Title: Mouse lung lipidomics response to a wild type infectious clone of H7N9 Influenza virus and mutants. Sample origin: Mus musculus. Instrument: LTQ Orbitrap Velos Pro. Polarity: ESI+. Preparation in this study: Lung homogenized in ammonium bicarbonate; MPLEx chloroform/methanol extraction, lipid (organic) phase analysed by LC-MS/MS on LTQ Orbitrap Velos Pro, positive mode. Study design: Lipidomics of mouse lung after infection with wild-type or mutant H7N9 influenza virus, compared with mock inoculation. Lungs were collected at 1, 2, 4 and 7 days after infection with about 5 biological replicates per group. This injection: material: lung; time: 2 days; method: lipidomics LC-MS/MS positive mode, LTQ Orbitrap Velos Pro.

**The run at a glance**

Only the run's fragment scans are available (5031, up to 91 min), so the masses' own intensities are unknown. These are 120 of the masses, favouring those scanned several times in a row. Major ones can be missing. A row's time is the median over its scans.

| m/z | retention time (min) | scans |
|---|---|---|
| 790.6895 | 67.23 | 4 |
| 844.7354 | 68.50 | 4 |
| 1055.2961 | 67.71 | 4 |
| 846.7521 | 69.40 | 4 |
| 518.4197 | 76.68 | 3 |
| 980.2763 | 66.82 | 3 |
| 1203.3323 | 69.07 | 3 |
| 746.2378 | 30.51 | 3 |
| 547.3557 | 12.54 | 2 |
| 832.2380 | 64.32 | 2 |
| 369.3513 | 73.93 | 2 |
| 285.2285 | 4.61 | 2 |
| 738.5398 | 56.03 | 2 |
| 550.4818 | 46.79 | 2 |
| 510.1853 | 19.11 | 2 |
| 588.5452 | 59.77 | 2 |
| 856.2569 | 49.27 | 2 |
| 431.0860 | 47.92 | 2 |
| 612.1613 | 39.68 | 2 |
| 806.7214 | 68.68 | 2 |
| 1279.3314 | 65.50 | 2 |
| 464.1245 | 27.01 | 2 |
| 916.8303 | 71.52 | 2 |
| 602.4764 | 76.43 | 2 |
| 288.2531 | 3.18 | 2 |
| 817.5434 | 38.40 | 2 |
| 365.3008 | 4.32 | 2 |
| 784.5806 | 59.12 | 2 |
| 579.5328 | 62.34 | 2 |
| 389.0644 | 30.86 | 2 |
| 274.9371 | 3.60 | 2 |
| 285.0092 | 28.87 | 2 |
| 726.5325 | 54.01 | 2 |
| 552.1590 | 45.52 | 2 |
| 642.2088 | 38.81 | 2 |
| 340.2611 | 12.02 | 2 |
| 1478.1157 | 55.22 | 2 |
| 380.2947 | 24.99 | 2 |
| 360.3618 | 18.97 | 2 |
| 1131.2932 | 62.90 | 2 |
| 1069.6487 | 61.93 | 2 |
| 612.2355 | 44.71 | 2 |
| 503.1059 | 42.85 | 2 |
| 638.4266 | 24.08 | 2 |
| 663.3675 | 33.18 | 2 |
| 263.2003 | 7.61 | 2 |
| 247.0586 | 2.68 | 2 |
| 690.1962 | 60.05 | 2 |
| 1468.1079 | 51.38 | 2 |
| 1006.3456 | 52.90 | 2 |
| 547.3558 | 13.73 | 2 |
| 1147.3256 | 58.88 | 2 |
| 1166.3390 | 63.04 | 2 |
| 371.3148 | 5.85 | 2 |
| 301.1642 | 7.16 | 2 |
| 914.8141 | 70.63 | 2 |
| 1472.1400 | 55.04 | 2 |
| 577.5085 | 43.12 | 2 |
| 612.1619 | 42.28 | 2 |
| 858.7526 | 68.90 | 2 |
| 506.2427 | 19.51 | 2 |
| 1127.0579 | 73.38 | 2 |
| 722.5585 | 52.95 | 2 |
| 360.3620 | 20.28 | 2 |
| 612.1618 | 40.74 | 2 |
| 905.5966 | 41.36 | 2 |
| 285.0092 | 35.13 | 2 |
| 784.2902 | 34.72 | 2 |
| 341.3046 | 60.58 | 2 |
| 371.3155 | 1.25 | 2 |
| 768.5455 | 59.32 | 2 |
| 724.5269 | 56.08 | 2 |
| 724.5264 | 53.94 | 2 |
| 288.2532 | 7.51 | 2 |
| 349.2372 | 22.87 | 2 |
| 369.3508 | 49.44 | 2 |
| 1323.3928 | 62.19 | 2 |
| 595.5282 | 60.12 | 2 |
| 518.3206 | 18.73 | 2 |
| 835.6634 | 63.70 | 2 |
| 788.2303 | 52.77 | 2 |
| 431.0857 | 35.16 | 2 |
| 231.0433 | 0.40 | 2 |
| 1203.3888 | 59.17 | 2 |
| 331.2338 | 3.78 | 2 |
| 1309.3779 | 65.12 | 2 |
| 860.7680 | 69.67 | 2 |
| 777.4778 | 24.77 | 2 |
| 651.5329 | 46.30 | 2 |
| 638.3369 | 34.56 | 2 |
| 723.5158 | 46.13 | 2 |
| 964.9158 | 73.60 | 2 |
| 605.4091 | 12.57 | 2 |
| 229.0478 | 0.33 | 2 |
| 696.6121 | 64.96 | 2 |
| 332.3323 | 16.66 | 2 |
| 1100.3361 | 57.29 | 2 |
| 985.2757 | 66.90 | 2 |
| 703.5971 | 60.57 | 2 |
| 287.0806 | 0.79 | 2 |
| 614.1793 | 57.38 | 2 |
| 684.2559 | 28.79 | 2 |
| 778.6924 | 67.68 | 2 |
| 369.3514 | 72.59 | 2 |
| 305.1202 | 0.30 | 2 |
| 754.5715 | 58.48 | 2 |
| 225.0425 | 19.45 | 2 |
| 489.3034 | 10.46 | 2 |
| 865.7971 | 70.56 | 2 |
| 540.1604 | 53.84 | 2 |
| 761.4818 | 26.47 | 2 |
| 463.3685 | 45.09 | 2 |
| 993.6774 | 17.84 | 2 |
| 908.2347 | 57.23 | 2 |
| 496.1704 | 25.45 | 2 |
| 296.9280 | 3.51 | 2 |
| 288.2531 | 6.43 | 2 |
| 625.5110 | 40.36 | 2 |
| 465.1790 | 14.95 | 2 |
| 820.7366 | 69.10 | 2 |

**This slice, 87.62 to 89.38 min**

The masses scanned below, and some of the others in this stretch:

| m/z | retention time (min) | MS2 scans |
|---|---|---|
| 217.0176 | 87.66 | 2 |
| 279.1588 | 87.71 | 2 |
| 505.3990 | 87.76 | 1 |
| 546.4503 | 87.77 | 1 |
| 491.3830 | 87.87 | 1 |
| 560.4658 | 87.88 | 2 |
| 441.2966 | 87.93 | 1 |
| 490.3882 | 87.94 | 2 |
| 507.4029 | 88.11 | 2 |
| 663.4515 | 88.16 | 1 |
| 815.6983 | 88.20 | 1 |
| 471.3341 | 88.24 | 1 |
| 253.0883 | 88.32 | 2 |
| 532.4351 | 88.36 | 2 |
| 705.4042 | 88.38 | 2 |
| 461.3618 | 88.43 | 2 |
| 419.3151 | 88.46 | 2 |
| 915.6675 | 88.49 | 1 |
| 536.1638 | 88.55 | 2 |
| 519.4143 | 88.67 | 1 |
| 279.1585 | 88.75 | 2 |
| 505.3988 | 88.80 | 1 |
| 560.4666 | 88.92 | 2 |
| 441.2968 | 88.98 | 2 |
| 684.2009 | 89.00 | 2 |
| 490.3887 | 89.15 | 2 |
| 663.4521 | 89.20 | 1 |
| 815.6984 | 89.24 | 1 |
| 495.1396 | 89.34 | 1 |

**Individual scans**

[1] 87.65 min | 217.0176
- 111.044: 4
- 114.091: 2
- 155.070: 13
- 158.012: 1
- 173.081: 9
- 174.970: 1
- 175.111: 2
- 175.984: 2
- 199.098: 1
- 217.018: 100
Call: Neutral losses: C3H6 to 174.970. By mass alone: 111.044 C6H7O2+. No formula scored well. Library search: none.

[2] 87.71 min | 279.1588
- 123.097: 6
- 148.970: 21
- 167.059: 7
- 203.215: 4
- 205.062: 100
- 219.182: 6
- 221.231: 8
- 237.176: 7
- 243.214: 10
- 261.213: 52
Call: Composition C16H23O4+; not identified further. This scan alone may not settle the call. Much of the strong signal is not assigned to this ion.

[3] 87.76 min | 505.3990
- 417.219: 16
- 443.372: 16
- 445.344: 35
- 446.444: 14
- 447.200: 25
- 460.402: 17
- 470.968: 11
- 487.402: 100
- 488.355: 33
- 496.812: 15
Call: Tentative composition C30H53N2O4+. This scan alone may not settle the call. Much of the strong signal is not assigned to this ion.

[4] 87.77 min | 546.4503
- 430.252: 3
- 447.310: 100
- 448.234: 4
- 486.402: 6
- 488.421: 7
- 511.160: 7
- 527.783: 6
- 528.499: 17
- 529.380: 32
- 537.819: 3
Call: Tentative composition C34H60NO4+. This scan alone may not settle the call. Much of the strong signal is not assigned to this ion.

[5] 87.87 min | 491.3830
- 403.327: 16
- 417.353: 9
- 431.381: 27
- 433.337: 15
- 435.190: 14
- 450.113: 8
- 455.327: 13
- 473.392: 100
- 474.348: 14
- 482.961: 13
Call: Tentative composition C29H51N2O4+. This scan alone may not settle the call.

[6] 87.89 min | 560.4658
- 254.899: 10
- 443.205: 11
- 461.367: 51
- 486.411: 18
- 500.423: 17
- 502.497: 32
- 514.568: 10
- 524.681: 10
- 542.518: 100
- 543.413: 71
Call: Tentative composition C35H62NO4+. This scan alone may not settle the call.

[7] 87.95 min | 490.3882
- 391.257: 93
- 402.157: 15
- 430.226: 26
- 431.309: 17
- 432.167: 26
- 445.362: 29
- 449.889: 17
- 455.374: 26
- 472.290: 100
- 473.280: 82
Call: Tentative composition C30H52NO4+. Much of the strong signal is not assigned to this ion.

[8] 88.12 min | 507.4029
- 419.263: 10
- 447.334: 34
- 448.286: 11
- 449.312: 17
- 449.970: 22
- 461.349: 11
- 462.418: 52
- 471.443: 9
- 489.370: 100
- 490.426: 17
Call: Tentative composition C31H55O5+. This scan alone may not settle the call. Much of the strong signal is not assigned to this ion.

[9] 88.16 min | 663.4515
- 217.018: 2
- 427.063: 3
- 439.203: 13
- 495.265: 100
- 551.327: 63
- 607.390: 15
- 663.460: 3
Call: Likely Tris(2,4-di-tert-butylphenyl)phosphate, CC(C)(C)c1ccc(OP(=O)(Oc2ccc(C(C)(C)C)cc2C(C)(C)C)Oc2ccc(C(C)(C)C)cc2C(C)(C)C)c(C(C)(C)C)c1 (C42H63O4P, [M+H]+). Confidence 0.80.
Ranked candidates for C42H63O4P [M+H]+: Tris(2,4-di-tert-butylphenyl)phosphate, CC(C)(C)c1ccc(OP(=O)(Oc2ccc(C(C)(C)C)cc2C(C)(C)C)Oc2ccc(C(C)(C)C)cc2C(C)(C)C)c(C(C)(C)C)c1: 0.80; tris(3,5-ditert-butylphenyl) phosphate, CC(C)(C)c1cc(OP(=O)(Oc2cc(C(C)(C)C)cc(C(C)(C)C)c2)Oc2cc(C(C)(C)C)cc(C(C)(C)C)c2)cc(C(C)(C)C)c1: 0.04; none of these: 0.16
Annotated peaks: 663.460: precursor; 607.390: C38H56O4P+ loss of C4H8; 551.327: C34H48O4P+; 495.265: C30H40O4P+; 439.203: C26H32O4P+

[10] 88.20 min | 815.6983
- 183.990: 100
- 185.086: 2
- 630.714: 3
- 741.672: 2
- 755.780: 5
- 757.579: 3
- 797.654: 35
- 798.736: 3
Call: Composition C47H96N2O6P+; not identified further. This scan alone may not settle the call. Much of the strong signal is not assigned to this ion.

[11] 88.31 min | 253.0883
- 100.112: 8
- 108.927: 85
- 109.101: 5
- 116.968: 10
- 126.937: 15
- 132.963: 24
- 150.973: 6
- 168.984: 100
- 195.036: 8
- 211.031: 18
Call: By mass alone: 109.101 C8H13+. No formula scored well. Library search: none.

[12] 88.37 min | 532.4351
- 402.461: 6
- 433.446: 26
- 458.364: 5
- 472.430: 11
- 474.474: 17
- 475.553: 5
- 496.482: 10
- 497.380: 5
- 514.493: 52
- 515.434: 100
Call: Tentative composition C33H58NO4+.

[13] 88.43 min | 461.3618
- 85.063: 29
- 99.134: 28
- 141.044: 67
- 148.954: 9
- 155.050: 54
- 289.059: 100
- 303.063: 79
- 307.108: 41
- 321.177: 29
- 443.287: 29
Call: Composition C29H49O4+; not identified further. This scan alone may not settle the call. Much of the strong signal is not assigned to this ion.

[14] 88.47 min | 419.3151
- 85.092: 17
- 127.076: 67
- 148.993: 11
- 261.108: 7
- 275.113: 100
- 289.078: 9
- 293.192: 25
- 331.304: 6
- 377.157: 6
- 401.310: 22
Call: Tentative composition C26H43O4+. Much of the strong signal is not assigned to this ion.

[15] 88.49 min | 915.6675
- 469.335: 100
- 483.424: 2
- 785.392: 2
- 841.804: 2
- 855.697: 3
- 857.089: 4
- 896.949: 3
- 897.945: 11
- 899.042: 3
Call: Tentative composition C56H92NaO8+. This scan alone may not settle the call.

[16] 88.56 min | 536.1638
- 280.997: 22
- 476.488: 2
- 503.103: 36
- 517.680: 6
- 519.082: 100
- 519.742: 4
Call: Likely siloxane background ion. This scan alone may not settle the call. Confidence 0.93.

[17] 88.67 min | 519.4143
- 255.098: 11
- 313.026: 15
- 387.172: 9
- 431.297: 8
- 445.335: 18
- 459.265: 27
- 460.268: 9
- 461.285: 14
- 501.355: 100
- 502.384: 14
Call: Tentative composition C31H55N2O4+. This scan alone may not settle the call. Much of the strong signal is not assigned to this ion.

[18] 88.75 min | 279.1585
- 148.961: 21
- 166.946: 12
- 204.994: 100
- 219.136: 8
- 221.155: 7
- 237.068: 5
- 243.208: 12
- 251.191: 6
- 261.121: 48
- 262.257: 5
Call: Composition C16H23O4+; not identified further. This scan alone may not settle the call. Much of the strong signal is not assigned to this ion.

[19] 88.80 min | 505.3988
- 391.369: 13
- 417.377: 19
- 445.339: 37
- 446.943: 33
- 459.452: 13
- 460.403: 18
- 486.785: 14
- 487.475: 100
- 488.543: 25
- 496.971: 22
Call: Tentative composition C30H53N2O4+. This scan alone may not settle the call. Much of the strong signal is not assigned to this ion.

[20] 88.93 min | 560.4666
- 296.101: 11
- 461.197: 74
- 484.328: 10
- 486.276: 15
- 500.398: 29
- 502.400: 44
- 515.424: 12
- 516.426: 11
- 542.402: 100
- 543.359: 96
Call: Tentative composition C35H62NO4+. This scan alone may not settle the call. Much of the strong signal is not assigned to this ion.

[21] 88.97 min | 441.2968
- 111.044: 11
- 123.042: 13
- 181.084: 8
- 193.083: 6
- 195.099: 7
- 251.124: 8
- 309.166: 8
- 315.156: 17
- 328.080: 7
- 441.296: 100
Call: Tentative composition C26H42NaO4+. Confidence 0.73. Class: Benzene and substituted derivatives.
Ranked candidates for C26H42O4 [M+Na]+: Diisononyl phthalate, CC(C)CCCCCCOC(=O)c1ccccc1C(=O)OCCCCCCC(C)C: 0.28; none of these: 0.72
Annotated peaks: 441.296: precursor; 315.156: C17H24NaO4+; 251.124: C12H20NaO4+; 195.099: C9H16NaO3+; 193.083: C9H14NaO3+; 181.084: C8H14NaO3+; 123.042: C5H8NaO2+; 111.044: C6H7O2+

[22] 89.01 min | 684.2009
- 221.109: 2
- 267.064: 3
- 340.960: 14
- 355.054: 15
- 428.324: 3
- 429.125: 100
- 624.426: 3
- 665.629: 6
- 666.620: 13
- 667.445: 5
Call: Likely siloxane background ion. This scan alone may not settle the call. Confidence 0.93.

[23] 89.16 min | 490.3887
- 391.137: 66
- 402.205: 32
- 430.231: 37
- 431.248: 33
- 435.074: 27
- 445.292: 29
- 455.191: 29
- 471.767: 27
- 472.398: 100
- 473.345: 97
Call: Tentative composition C30H52NO4+. Much of the strong signal is not assigned to this ion.

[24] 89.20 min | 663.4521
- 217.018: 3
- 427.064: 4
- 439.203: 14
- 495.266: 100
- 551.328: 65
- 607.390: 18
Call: Likely Tris(2,4-di-tert-butylphenyl)phosphate, CC(C)(C)c1ccc(OP(=O)(Oc2ccc(C(C)(C)C)cc2C(C)(C)C)Oc2ccc(C(C)(C)C)cc2C(C)(C)C)c(C(C)(C)C)c1 (C42H63O4P, [M+H]+). Confidence 0.80.
Ranked candidates for C42H63O4P [M+H]+: Tris(2,4-di-tert-butylphenyl)phosphate, CC(C)(C)c1ccc(OP(=O)(Oc2ccc(C(C)(C)C)cc2C(C)(C)C)Oc2ccc(C(C)(C)C)cc2C(C)(C)C)c(C(C)(C)C)c1: 0.80; tris(3,5-ditert-butylphenyl) phosphate, CC(C)(C)c1cc(OP(=O)(Oc2cc(C(C)(C)C)cc(C(C)(C)C)c2)Oc2cc(C(C)(C)C)cc(C(C)(C)C)c2)cc(C(C)(C)C)c1: 0.04; none of these: 0.16
Annotated peaks: 607.390: C38H56O4P+ loss of C4H8; 551.328: C34H48O4P+; 495.266: C30H40O4P+; 439.203: C26H32O4P+

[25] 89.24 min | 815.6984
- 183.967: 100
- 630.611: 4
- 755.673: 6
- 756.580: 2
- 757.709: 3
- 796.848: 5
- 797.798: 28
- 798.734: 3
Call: Tentative composition C47H96N2O6P+. This scan alone may not settle the call.

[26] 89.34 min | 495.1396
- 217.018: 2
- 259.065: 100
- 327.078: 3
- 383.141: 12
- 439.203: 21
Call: Ranked ion formulas (unconfirmed): C23H28O10P+ 0.12. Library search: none.

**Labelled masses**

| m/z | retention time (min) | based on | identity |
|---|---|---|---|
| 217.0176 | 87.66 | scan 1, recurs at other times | unlabelled (perhaps background, or a peak's tail) |
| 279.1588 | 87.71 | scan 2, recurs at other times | probably C16H23O4+ (the spectrum may be mixed) (perhaps background, or a peak's tail) |
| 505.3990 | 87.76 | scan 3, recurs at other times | tentatively C30H53N2O4+ (the spectrum may be mixed) (perhaps background, or a peak's tail) |
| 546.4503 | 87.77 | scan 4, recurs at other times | tentatively C34H60NO4+ (the spectrum may be mixed) (perhaps background, or a peak's tail) |
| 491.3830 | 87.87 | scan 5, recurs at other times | tentatively C29H51N2O4+ (perhaps background, or a peak's tail) |
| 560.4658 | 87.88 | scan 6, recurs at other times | tentatively C35H62NO4+ (perhaps background, or a peak's tail) |
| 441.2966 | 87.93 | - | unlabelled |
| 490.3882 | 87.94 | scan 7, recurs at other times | tentatively C30H52NO4+ (the spectrum may be mixed) (perhaps background, or a peak's tail) |
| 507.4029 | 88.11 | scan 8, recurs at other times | tentatively C31H55O5+ (the spectrum may be mixed) (perhaps background, or a peak's tail) |
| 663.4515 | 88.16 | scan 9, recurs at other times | likely Tris(2,4-di-tert-butylphenyl)phosphate, C42H63O4P [M+H]+, usually a lab contaminant (perhaps background, or a peak's tail) |
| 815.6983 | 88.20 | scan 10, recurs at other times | probably C47H96N2O6P+ (the spectrum may be mixed) (perhaps background, or a peak's tail) |
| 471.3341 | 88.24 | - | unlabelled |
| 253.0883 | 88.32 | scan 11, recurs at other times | unlabelled (perhaps background, or a peak's tail) |
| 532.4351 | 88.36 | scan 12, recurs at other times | tentatively C33H58NO4+ (perhaps background, or a peak's tail) |
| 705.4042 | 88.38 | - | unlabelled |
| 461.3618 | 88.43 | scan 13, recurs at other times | probably C29H49O4+ (the spectrum may be mixed) (perhaps background, or a peak's tail) |
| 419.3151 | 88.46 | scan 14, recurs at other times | tentatively C26H43O4+ (the spectrum may be mixed) (perhaps background, or a peak's tail) |
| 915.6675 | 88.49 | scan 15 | tentatively C56H92NaO8+ |
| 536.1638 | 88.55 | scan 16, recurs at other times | probably a siloxane background ion (perhaps background, or a peak's tail) |
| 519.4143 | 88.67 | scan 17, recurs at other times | tentatively C31H55N2O4+ (the spectrum may be mixed) (perhaps background, or a peak's tail) |
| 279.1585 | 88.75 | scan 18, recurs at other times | probably C16H23O4+ (the spectrum may be mixed) (perhaps background, or a peak's tail) |
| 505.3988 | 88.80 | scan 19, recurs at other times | tentatively C30H53N2O4+ (the spectrum may be mixed) (perhaps background, or a peak's tail) |
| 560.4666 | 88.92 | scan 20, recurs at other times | tentatively C35H62NO4+ (the spectrum may be mixed) (perhaps background, or a peak's tail) |
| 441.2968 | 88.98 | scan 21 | tentatively C26H42NaO4+ |
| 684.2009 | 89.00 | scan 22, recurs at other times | probably a siloxane background ion (perhaps background, or a peak's tail) |
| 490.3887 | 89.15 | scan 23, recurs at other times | tentatively C30H52NO4+ (the spectrum may be mixed) (perhaps background, or a peak's tail) |
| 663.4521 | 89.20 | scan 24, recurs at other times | likely Tris(2,4-di-tert-butylphenyl)phosphate, C42H63O4P [M+H]+, usually a lab contaminant (perhaps background, or a peak's tail) |
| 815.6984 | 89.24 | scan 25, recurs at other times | tentatively C47H96N2O6P+ (perhaps background, or a peak's tail) |
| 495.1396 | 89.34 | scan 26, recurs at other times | unlabelled (perhaps background, or a peak's tail) |